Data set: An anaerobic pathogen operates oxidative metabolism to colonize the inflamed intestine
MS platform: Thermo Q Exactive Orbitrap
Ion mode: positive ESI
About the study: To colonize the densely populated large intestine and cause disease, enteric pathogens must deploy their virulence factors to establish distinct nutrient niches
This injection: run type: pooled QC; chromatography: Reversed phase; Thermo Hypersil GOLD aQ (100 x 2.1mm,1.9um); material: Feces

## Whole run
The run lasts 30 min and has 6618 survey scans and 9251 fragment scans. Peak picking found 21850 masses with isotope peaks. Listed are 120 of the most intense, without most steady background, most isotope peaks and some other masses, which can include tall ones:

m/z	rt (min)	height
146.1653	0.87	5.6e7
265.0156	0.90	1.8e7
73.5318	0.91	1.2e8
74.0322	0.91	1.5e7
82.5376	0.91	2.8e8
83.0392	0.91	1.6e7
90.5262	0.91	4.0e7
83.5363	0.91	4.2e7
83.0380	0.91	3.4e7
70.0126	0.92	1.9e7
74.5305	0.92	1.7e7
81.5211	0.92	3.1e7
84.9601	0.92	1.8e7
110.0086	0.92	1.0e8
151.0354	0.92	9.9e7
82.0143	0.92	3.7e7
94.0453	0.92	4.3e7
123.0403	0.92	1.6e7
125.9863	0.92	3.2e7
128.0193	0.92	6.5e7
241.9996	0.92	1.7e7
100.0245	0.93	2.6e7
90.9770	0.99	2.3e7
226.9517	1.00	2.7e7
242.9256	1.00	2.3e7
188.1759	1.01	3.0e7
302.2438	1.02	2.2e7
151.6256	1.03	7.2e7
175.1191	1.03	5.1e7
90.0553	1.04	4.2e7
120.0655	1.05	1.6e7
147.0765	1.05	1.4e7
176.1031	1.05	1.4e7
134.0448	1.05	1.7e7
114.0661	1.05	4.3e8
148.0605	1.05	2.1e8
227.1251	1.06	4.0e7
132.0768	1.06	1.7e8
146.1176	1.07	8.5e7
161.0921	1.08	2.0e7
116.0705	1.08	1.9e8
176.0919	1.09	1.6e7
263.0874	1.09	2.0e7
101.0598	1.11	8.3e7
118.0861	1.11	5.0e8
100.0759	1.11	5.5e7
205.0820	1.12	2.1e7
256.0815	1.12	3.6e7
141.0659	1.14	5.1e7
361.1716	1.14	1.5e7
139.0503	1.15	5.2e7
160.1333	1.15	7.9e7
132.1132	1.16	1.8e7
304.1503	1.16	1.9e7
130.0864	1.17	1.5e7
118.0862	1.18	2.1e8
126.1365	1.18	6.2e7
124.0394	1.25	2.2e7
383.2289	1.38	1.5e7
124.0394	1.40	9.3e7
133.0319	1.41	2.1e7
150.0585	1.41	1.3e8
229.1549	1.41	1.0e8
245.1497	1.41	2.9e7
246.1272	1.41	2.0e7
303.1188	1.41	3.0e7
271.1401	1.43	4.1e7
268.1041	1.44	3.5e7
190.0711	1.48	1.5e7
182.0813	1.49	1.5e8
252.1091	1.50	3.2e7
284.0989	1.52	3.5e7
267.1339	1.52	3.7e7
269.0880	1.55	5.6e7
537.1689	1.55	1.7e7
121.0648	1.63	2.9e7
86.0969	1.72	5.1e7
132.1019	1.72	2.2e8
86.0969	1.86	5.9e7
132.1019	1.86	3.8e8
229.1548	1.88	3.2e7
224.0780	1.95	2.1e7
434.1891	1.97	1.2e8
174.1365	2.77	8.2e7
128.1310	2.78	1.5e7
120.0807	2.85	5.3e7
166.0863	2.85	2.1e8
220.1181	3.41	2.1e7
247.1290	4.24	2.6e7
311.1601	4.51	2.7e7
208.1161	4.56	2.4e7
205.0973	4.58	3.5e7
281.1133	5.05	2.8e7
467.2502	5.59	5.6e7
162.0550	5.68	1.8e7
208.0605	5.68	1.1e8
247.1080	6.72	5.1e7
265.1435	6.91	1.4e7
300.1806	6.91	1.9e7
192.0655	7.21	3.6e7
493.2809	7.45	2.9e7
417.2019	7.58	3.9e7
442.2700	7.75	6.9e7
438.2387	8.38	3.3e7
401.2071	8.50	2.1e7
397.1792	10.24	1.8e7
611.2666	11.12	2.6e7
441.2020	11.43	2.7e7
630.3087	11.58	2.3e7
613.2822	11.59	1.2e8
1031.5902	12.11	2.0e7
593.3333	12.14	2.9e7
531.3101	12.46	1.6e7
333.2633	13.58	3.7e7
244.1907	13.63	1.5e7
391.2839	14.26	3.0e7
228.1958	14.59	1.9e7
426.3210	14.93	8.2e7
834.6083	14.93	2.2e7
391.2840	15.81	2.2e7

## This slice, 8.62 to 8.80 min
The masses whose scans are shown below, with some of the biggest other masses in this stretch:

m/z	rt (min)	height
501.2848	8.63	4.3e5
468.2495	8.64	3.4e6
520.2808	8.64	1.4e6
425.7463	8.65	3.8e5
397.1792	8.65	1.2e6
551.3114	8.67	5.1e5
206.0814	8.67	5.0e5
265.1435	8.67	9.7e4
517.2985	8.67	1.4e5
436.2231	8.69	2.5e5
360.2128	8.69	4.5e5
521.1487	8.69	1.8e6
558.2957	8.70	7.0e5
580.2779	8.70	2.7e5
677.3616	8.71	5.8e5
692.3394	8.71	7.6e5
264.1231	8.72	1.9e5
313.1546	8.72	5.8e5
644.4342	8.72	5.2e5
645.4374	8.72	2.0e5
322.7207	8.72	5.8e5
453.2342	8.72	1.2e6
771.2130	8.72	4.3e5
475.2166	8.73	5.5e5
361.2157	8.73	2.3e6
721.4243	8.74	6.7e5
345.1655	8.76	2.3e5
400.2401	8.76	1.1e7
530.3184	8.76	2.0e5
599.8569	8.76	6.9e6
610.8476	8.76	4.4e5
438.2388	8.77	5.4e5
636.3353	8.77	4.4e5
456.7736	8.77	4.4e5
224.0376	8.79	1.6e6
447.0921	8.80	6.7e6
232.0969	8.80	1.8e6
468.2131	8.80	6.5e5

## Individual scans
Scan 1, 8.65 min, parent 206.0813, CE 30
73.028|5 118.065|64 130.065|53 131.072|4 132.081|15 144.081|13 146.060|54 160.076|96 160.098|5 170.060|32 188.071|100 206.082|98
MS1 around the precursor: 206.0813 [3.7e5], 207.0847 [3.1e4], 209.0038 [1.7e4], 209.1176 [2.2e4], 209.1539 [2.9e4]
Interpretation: Putatively Indolelactic acid (C11H11NO3, [M+H]+): O=C(O)C(O)Cc1c[nH]c2ccccc12

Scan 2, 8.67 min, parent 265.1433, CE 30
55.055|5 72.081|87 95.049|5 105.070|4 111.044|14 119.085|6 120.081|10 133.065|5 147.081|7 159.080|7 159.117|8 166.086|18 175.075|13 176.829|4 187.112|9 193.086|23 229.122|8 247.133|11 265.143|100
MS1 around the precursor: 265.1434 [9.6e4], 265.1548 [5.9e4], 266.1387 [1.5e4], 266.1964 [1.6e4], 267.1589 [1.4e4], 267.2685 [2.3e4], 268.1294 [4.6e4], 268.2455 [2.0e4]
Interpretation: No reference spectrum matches. No formula scored well. Losses from the precursor: H2O to 247.133. Small ions: 159.117 C12H15+, 120.081 C8H10N+, 119.085 C9H11+, 111.044 C6H7O2+, 72.081 C4H10N+.

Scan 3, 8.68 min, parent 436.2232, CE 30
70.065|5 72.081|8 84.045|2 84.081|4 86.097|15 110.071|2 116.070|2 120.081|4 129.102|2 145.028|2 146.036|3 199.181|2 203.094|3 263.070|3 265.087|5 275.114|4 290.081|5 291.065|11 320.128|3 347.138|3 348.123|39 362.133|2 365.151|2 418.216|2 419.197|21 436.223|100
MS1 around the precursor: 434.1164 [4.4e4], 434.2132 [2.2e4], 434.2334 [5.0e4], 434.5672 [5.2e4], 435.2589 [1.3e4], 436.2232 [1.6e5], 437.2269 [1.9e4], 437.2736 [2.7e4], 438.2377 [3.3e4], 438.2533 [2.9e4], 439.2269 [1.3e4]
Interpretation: C25H30N3O4+; most likely C25H29N3O4 as [M+H]+. No structure assigned. (p = 0.87).
Possible structures for C25H29N3O4 [M+H]+ (probability): Cadabicine, O=C1C=Cc2ccc(O)c(c2)Oc2ccc(cc2)C=CC(=O)NCCCNCCCCN1, p=0.22; O=C1C=Cc2ccc(cc2)Oc2cc(ccc2O)C=CC(=O)NCCCNCCCCN1 (in silico), p=0.06; other, p=0.72

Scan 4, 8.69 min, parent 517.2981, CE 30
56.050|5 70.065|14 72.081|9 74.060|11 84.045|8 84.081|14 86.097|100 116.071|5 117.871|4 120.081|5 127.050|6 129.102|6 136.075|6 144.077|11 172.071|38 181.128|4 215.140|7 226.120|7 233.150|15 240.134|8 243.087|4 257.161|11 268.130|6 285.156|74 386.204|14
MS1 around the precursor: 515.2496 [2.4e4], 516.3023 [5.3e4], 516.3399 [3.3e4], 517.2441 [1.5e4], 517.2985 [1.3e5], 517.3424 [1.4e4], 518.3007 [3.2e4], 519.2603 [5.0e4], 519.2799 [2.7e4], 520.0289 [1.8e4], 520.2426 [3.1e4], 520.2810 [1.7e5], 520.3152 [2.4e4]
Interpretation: C22H41N6O8+; most likely C22H40N6O8 as [M+H]+. No structure assigned. (p = 0.98)

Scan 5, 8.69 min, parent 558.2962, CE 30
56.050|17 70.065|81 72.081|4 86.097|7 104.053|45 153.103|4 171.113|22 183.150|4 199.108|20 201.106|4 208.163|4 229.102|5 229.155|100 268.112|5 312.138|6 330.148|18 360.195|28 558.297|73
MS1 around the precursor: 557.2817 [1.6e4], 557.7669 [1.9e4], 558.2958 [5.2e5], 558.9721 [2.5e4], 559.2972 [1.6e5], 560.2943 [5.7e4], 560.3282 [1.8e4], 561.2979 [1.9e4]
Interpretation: C25H44N5O7S+; most likely C25H43N5O7S as [M+H]+. No structure assigned. (p = 0.98). Class: Polypeptides.
Possible structures for C25H43N5O7S [M+H]+ (probability): CCC(C)C(NC(=O)C1CCCN1C(=O)C(CCSC)NC(=O)C1CCCN1C(=O)C(N)C(C)O)C(=O)O (in silico), p=0.18; other, p=0.82

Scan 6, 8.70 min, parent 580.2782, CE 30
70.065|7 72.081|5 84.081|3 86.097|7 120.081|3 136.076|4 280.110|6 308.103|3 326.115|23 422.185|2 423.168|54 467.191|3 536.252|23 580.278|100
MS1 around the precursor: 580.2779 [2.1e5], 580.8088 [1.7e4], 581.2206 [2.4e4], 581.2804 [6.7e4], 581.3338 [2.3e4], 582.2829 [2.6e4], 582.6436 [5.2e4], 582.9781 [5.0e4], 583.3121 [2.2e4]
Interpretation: Elutes with scan 5, and together they fit one molecule, C25H43N5O7S, as [M+H]+ there and [M+Na]+ here. So this ion is probably C25H43N5NaO7S+.

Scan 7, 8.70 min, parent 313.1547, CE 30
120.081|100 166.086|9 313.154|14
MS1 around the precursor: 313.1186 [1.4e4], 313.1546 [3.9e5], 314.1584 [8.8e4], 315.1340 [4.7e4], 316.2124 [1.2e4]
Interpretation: Phe-Phe, NC(Cc1ccccc1)C(=O)NC(Cc1ccccc1)C(=O)O or a close isomer (C18H20N2O3, [M+H]+). (p = 0.96)

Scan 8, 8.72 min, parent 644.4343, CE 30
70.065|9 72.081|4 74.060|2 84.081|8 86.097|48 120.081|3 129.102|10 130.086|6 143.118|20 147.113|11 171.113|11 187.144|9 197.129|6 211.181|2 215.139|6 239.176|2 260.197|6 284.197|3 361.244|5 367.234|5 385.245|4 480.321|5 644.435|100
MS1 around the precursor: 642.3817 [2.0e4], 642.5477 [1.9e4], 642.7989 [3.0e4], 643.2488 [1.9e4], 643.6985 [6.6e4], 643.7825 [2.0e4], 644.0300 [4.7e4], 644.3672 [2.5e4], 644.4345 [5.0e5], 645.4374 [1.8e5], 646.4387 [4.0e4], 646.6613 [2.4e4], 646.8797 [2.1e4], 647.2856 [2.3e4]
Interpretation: C30H58N7O8+; most likely C30H57N7O8 as [M+H]+. No structure assigned. (p = 0.97) Class: Carboxylic acids and derivatives.

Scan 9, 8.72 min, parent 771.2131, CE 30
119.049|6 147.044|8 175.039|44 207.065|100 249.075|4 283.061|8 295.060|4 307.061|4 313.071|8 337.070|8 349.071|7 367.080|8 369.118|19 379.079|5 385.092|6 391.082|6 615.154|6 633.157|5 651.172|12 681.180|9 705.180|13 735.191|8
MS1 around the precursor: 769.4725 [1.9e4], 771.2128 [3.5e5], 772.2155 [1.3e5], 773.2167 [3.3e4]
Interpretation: The ion is C37H39O18+. (p = 0.99) Class: Flavonoids.

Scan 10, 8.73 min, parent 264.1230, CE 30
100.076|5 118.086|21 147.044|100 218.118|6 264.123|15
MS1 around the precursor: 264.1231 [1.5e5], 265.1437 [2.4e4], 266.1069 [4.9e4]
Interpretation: C14H18NO4+; most likely C14H17NO4 as [M+H]+. No structure assigned. (p = 0.74).
Possible structures for C14H17NO4 [M+H]+ (probability): CN(CCCC(=O)O)C(=O)C=Cc1ccc(O)cc1, p=0.24; other, p=0.76

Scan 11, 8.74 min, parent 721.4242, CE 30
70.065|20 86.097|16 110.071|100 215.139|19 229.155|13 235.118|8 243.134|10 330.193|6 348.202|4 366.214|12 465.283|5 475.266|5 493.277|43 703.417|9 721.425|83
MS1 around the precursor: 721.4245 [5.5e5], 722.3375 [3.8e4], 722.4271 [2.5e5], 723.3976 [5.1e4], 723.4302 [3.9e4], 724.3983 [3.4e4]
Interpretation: C34H57N8O9+; most likely C34H56N8O9 as [M+H]+. No structure assigned. (p = 0.92)

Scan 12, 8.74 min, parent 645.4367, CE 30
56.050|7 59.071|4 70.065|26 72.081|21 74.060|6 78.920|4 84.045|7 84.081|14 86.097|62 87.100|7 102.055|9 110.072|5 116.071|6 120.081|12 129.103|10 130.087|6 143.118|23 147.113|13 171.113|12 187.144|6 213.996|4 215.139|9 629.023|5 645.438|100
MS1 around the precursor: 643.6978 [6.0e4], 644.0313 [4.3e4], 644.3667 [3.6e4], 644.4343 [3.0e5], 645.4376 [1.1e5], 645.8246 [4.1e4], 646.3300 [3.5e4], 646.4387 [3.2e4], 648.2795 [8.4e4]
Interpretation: C30H58N7O8+; most likely C30H57N7O8 as [M+H]+. No structure assigned. (p = 0.87) Class: Carboxylic acids and derivatives. What was isolated is the M+1 isotope of that ion.

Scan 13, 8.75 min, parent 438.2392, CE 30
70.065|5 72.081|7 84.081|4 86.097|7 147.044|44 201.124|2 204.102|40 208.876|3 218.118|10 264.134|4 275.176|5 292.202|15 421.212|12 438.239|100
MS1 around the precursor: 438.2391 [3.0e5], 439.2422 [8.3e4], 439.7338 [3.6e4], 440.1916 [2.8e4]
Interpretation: Tentatively Dicoumaroyl Spermidine, O=C(C=Cc1ccc(O)cc1)NCCCCNCCCNC(=O)C=Cc1ccc(O)cc1 (C25H31N3O4, [M+H]+). (p = 0.51).
Possible structures for C25H31N3O4 [M+H]+ (probability): Dicoumaroyl Spermidine, O=C(C=Cc1ccc(O)cc1)NCCCCNCCCNC(=O)C=Cc1ccc(O)cc1, p=0.51; O=C1CC(c2ccc(O)cc2)NCCCN(C(=O)C=Cc2ccc(O)cc2)CCCCN1, p=0.09; O=C1CC(c2ccc(O)cc2)NCCCCN(C(=O)C=Cc2ccc(O)cc2)CCCN1 (in silico), p=0.03; other, p=0.37

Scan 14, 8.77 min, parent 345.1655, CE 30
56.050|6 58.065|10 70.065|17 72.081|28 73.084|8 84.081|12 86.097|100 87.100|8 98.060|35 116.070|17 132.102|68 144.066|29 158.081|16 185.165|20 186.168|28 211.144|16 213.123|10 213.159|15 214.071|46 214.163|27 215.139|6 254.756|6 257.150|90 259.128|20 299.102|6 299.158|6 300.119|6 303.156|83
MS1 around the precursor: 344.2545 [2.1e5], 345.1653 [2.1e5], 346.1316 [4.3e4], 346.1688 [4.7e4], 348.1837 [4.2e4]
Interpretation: C15H25N2O7+; most likely C15H24N2O7 as [M+H]+. No structure assigned. (p = 0.94) Class: Carboxylic acids and derivatives.

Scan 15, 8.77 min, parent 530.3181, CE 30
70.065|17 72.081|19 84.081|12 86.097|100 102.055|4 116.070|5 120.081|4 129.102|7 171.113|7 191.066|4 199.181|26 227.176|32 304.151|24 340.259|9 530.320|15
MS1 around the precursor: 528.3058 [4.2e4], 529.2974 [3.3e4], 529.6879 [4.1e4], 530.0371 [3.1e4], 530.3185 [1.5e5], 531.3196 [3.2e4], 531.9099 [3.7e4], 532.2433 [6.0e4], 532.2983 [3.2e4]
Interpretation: C24H44N5O8+; most likely C24H43N5O8 as [M+H]+. No structure assigned. (p = 0.97)

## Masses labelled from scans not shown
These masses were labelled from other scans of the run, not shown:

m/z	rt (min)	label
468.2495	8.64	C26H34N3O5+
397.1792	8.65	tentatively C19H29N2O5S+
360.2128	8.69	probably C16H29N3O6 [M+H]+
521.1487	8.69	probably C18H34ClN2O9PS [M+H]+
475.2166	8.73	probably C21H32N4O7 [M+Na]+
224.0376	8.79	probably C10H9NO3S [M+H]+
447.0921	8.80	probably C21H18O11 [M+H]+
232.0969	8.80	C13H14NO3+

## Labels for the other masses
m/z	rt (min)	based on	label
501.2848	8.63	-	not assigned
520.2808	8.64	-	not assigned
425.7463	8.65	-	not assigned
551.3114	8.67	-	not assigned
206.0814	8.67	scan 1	putatively Indolelactic acid, C11H11NO3 [M+H]+
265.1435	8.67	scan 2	not assigned
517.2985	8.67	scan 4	probably C22H40N6O8 [M+H]+
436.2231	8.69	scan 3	probably C25H29N3O4 [M+H]+
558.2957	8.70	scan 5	probably C25H43N5O7S [M+H]+
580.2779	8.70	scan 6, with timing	probably [M+Na]+ of the molecule that gives 558.2957 (C25H43N5O7S)
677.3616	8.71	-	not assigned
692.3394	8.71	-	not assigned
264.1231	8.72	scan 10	probably C14H17NO4 [M+H]+
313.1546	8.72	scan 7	Phe-Phe or an isomer, C18H20N2O3 [M+H]+
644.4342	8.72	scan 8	probably C30H57N7O8 [M+H]+
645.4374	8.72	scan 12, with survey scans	probably an isotope peak of 644.4342
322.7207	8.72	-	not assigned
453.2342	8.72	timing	probably [M+H]+ of the molecule that gives 475.2166 (C21H32N4O7)
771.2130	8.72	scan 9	C37H39O18+
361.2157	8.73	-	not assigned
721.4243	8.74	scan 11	probably C34H56N8O9 [M+H]+
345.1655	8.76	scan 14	probably C15H24N2O7 [M+H]+
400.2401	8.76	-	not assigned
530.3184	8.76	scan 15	probably C24H43N5O8 [M+H]+
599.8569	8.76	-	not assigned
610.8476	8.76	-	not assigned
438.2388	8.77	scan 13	tentatively Dicoumaroyl Spermidine, C25H31N3O4 [M+H]+
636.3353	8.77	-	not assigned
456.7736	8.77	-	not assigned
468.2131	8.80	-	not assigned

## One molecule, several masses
- At 8.70 min, 2 masses probably come from one molecule, C25H43N5O7S: 558.2957 [M+H]+ and 580.2779 [M+Na]+.
- At 8.73 min, 2 masses probably come from one molecule, C21H32N4O7: 475.2166 [M+Na]+ and 453.2342 [M+H]+.